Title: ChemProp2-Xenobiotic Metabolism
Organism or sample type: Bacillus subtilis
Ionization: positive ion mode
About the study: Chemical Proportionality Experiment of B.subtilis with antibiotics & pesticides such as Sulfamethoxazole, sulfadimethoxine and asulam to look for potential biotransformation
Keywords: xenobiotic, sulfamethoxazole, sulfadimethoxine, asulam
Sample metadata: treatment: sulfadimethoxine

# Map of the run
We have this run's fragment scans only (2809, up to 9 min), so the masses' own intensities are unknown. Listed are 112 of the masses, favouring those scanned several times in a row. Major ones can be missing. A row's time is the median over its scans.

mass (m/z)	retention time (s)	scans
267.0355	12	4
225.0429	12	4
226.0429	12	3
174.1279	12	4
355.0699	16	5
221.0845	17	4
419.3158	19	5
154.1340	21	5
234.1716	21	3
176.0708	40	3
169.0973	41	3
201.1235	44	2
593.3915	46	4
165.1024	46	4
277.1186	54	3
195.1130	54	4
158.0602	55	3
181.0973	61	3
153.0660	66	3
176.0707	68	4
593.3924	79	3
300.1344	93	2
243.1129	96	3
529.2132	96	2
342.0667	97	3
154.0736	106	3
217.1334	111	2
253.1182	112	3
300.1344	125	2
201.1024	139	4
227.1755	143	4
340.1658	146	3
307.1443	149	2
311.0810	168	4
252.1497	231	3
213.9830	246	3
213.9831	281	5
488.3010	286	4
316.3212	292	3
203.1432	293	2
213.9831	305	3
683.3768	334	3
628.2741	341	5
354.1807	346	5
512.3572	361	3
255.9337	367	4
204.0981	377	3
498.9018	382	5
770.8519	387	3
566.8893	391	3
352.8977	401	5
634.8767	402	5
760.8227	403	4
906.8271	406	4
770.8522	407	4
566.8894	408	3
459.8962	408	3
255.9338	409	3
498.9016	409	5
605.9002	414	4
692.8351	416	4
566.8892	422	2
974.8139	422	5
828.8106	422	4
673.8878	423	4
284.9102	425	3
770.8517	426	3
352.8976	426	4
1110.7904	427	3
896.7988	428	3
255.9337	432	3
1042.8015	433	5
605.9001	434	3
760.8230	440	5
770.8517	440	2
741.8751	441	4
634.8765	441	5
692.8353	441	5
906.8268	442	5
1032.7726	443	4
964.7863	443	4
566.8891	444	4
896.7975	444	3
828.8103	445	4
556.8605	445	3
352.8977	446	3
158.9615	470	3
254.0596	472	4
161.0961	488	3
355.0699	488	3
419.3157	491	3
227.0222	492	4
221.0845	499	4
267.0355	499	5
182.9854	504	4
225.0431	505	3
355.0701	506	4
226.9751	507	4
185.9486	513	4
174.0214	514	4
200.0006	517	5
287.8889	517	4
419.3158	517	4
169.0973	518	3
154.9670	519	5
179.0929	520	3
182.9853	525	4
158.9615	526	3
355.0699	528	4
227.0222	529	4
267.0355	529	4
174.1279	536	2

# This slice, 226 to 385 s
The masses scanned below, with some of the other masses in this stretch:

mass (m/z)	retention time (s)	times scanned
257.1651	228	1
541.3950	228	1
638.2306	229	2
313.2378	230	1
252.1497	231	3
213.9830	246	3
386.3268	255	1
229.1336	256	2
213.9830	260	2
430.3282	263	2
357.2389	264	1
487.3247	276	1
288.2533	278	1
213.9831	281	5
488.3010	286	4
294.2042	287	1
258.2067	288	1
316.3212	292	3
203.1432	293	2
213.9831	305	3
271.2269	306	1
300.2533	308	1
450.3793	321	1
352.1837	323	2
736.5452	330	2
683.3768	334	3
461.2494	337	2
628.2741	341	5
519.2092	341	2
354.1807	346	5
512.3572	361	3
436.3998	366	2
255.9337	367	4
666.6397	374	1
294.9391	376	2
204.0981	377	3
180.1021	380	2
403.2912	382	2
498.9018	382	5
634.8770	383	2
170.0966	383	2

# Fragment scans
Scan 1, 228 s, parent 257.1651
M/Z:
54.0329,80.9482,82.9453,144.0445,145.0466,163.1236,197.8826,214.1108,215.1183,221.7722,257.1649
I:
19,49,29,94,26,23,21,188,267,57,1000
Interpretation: Ion C16H21N2O+, likely [M+H]+ of C16H20N2O; structure open. Confidence 0.72.
Assigned peaks:
- 144.0445 C9H6NO+
- 163.1236 C10H15N2+
- 214.1108 C13H14N2O+•
- 215.1183 C13H15N2O+
- 257.1649 C16H21N2O+ (precursor)

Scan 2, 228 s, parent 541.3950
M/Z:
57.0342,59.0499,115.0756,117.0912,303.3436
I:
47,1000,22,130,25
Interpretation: C27H56O10, seen as [M+H]+. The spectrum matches PPG (9), CC(O)COC(C)COC(C)COC(C)COC(C)COC(C)COC(C)COC(C)COC(C)CO (MSI level 2).
Assigned peaks:
- 57.0342 C3H5O+
- 59.0499 C3H7O+
- 115.0756 C6H11O2+
- 117.0912 C6H13O2+

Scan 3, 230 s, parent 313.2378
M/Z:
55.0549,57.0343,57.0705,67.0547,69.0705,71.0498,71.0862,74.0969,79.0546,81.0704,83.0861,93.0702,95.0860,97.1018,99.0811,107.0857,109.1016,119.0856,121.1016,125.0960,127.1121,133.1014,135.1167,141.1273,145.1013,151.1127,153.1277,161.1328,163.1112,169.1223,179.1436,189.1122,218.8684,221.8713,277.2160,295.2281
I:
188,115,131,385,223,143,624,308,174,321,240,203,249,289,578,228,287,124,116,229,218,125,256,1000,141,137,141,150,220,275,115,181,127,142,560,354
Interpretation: Ion formula C18H33O4+; adduct and structure open. Confidence 1.00.
Assigned peaks:
- 55.0549 C4H7+
- 57.0343 C3H5O+
- 57.0705 C4H9+
- 67.0547 C5H7+
- 69.0705 C5H9+
- 71.0498 C4H7O+
- 71.0862 C5H11+
- 79.0546 C6H7+
- 81.0704 C6H9+
- 83.0861 C6H11+
- 93.0702 C7H9+
- 95.0860 C7H11+
- 97.1018 C7H13+
- 99.0811 C6H11O+
- 107.0857 C8H11+
- 109.1016 C8H13+
- 119.0856 C9H11+
- 121.1016 C9H13+
- 125.0960 C8H13O+
- 127.1121 C8H15O+
- 133.1014 C10H13+
- 135.1167 C10H15+
- 141.1273 C9H17O+
- 145.1013 C11H13+
- 151.1127 C10H15O+
- 153.1277 C10H17O+
- 161.1328 C12H17+
- 163.1112 C11H15O+
- 169.1223 C10H17O2+
- 179.1436 C12H19O+
- 189.1122 C9H17O4+
- 277.2160 C18H29O2+
- 295.2281 C18H31O3+

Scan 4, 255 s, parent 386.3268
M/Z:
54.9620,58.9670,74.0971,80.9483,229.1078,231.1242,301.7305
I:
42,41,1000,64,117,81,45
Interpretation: Ion formula C22H44NO4+; adduct and structure open. Confidence 0.99.
Assigned peaks:
- 74.0971 C4H12N+

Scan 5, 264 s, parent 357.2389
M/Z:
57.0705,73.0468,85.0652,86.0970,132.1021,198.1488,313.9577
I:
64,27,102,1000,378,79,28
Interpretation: Ion C18H33N2O5+, likely [M+H]+ of C18H32N2O5; structure open. Confidence 0.99. Likely class: Carboxylic acids and derivatives.
Assigned peaks:
- 57.0705 C4H9+
- 85.0652 C5H9O+
- 86.0970 C5H12N+
- 132.1021 C6H14NO2+
- 198.1488 C11H20NO2+

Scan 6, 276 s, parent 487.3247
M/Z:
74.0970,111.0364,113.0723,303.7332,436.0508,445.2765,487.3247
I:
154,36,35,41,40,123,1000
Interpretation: Best ion formula, uncertain: C24H48NaO8+. Another ion of the same compound would help confirm this.

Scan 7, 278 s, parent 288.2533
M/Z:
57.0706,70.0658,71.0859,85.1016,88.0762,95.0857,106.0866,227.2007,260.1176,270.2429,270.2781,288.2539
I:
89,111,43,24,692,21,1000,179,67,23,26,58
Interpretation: Putatively Lauryl diethanolamide (C16H33NO3, [M+H]+): C(CO)N(CCO)C(=O)CCCCCCCCCCC Chain isomers are possible. Belongs to Lipids and lipid-like molecules / Fatty Acyls.
Assigned peaks:
- 57.0706 C4H9+
- 70.0658 C4H8N+
- 71.0859 C5H11+
- 85.1016 C6H13+
- 88.0762 C4H10NO+
- 95.0857 C7H11+
- 106.0866 C4H12NO2+
- 227.2007 C14H27O2+
- 270.2429 C16H32NO2+
- 288.2539 C16H34NO3+ (precursor)

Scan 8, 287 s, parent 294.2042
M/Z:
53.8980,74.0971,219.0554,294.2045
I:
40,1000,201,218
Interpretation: Ion C15H29NNaO3+, likely [M+Na]+ of C15H29NO3; structure open. Confidence 0.92. Likely class: Carboxylic acids and derivatives. Another ion of the same compound would help confirm this.
Assigned peaks:
- 74.0971 C4H12N+
- 294.2045 C15H29NNaO3+ (precursor)

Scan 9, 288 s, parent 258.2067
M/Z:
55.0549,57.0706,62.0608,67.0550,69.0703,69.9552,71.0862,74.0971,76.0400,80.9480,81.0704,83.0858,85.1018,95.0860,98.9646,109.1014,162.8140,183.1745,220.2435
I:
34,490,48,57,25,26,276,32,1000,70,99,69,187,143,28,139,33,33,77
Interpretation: [M+H]+ of C14H27NO3: N-Lauroylglycine, CCCCCCCCCCCC(=O)NCC(=O)O, or an isomer much like it. Confidence 0.91. Likely class: Carboxylic acids and derivatives.
Assigned peaks:
- 57.0706 C4H9+
- 62.0608 C2H8NO+
- 67.0550 C5H7+
- 71.0862 C5H11+
- 76.0400 C2H6NO2+
- 81.0704 C6H9+
- 83.0858 C6H11+
- 85.1018 C6H13+
- 95.0860 C7H11+
- 109.1014 C8H13+

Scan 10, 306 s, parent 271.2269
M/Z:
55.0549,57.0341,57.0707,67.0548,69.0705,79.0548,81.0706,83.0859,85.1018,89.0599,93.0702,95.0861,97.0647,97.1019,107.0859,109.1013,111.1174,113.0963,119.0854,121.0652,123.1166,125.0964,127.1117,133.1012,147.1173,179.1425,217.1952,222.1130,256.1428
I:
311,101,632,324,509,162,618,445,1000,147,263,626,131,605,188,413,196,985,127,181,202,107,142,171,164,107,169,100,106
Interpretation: Ion C16H31O3+, likely [M+H]+ of C16H30O3; structure open. Confidence 0.91. Likely class: Fatty Acyls.
Assigned peaks:
- 55.0549 C4H7+
- 57.0341 C3H5O+
- 57.0707 C4H9+
- 67.0548 C5H7+
- 69.0705 C5H9+
- 79.0548 C6H7+
- 81.0706 C6H9+
- 83.0859 C6H11+
- 85.1018 C6H13+
- 93.0702 C7H9+
- 95.0861 C7H11+
- 97.0647 C6H9O+
- 97.1019 C7H13+
- 107.0859 C8H11+
- 109.1013 C8H13+
- 111.1174 C8H15+
- 113.0963 C7H13O+
- 119.0854 C9H11+
- 121.0652 C8H9O+
- 123.1166 C9H15+
- 125.0964 C8H13O+
- 127.1117 C8H15O+
- 133.1012 C10H13+
- 147.1173 C11H15+
- 217.1952 C16H25+

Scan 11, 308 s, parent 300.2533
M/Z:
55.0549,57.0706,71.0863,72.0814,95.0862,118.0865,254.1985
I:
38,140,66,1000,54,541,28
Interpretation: Ion C17H34NO3+, likely [M+H]+ of C17H33NO3; structure open. Confidence 0.98. Likely class: Carboxylic acids and derivatives.
Possible structures for C17H33NO3 [M+H]+ (probability):
- 2-(dodecanoylamino)pentanoic acid, CCCCCCCCCCCC(=O)NC(CCC)C(=O)O: 23%
- Val-C12:0, CCCCCCCCCCCC(=O)NC(C(=O)O)C(C)C: 13%
- something else: 64%
Assigned peaks:
- 57.0706 C4H9+
- 71.0863 C5H11+
- 72.0814 C4H10N+
- 95.0862 C7H11+
- 118.0865 C5H12NO2+

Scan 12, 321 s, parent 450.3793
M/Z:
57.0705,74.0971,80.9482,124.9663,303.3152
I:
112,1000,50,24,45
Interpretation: Best ion formula, uncertain: C24H52NO6+. Another ion of the same compound would help confirm this. Confidence 0.85.
Assigned peaks:
- 57.0705 C4H9+
- 74.0971 C4H12N+

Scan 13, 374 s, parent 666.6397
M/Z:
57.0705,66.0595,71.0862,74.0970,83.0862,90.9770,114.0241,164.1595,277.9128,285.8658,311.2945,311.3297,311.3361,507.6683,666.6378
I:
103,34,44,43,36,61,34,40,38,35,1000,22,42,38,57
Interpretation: Ion formula C42H84NO4+; adduct and structure open. Confidence 0.99. Likely class: Fatty Acyls.
Possible structures for C42H84NO4 [M]+ (probability):
- dimethylbis[2-(octadecanoyloxy)ethyl]azanium, CCCCCCCCCCCCCCCCCC(=O)OCC[N+](C)(C)CCOC(=O)CCCCCCCCCCCCCCCCC: 34%
- something else: 66%
Assigned peaks:
- 57.0705 C4H9+
- 71.0862 C5H11+
- 74.0970 C4H12N+
- 311.2945 C20H39O2+
- 666.6378 C42H84NO4+ (precursor)

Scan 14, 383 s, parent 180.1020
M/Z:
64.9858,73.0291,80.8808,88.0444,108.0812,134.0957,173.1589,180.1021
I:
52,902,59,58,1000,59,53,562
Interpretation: Ion formula C10H14NO2+; adduct and structure open. Confidence 1.00.
Possible structures for C10H13NO2 [M+H]+ (probability):
- 3-hydroxy-N-(4-methylphenyl)propanamide, Cc1ccc(NC(=O)CCO)cc1: 10%
- 5-(3-hydroxypropionyl)-2,3-dihydro-1H-pyrrolizine, O=C(CCO)c1ccc2n1CCC2: 3%
- something else: 87%
Assigned peaks:
- 73.0291 C3H5O2+
- 108.0812 C7H10N+
- 134.0957 C9H12N+
- 180.1021 C10H14NO2+ (precursor)

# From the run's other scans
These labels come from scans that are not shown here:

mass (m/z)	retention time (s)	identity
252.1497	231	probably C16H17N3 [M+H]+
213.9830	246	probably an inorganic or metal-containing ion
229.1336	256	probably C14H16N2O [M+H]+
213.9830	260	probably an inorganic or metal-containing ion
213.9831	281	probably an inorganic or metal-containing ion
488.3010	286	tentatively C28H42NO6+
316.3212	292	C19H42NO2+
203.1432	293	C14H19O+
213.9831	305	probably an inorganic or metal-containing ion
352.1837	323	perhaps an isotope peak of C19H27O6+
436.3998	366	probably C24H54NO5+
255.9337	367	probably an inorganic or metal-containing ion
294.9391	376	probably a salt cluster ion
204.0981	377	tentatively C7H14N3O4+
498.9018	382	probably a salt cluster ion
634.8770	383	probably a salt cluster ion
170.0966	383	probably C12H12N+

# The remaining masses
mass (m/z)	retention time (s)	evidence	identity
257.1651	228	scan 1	probably C16H20N2O [M+H]+
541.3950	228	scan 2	putatively PPG (9), C27H56O10 [M+H]+, usually a lab contaminant
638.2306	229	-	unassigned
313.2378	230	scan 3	C18H33O4+
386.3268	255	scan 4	C22H44NO4+
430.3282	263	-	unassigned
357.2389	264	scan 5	probably C18H32N2O5 [M+H]+
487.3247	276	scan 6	tentatively C24H48NaO8+
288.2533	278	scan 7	putatively Lauryl diethanolamide or an isomer, C16H33NO3 [M+H]+, usually a lab contaminant
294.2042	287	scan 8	probably C15H29NO3 [M+Na]+
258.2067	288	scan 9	N-Lauroylglycine or an isomer, C14H27NO3 [M+H]+
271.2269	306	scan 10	probably C16H30O3 [M+H]+
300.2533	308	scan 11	probably C17H33NO3 [M+H]+
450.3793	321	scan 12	tentatively C24H52NO6+
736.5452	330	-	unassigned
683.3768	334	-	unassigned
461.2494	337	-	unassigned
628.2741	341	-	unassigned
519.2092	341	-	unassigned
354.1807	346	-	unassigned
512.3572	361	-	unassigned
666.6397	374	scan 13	C42H84NO4+
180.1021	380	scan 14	C10H14NO2+
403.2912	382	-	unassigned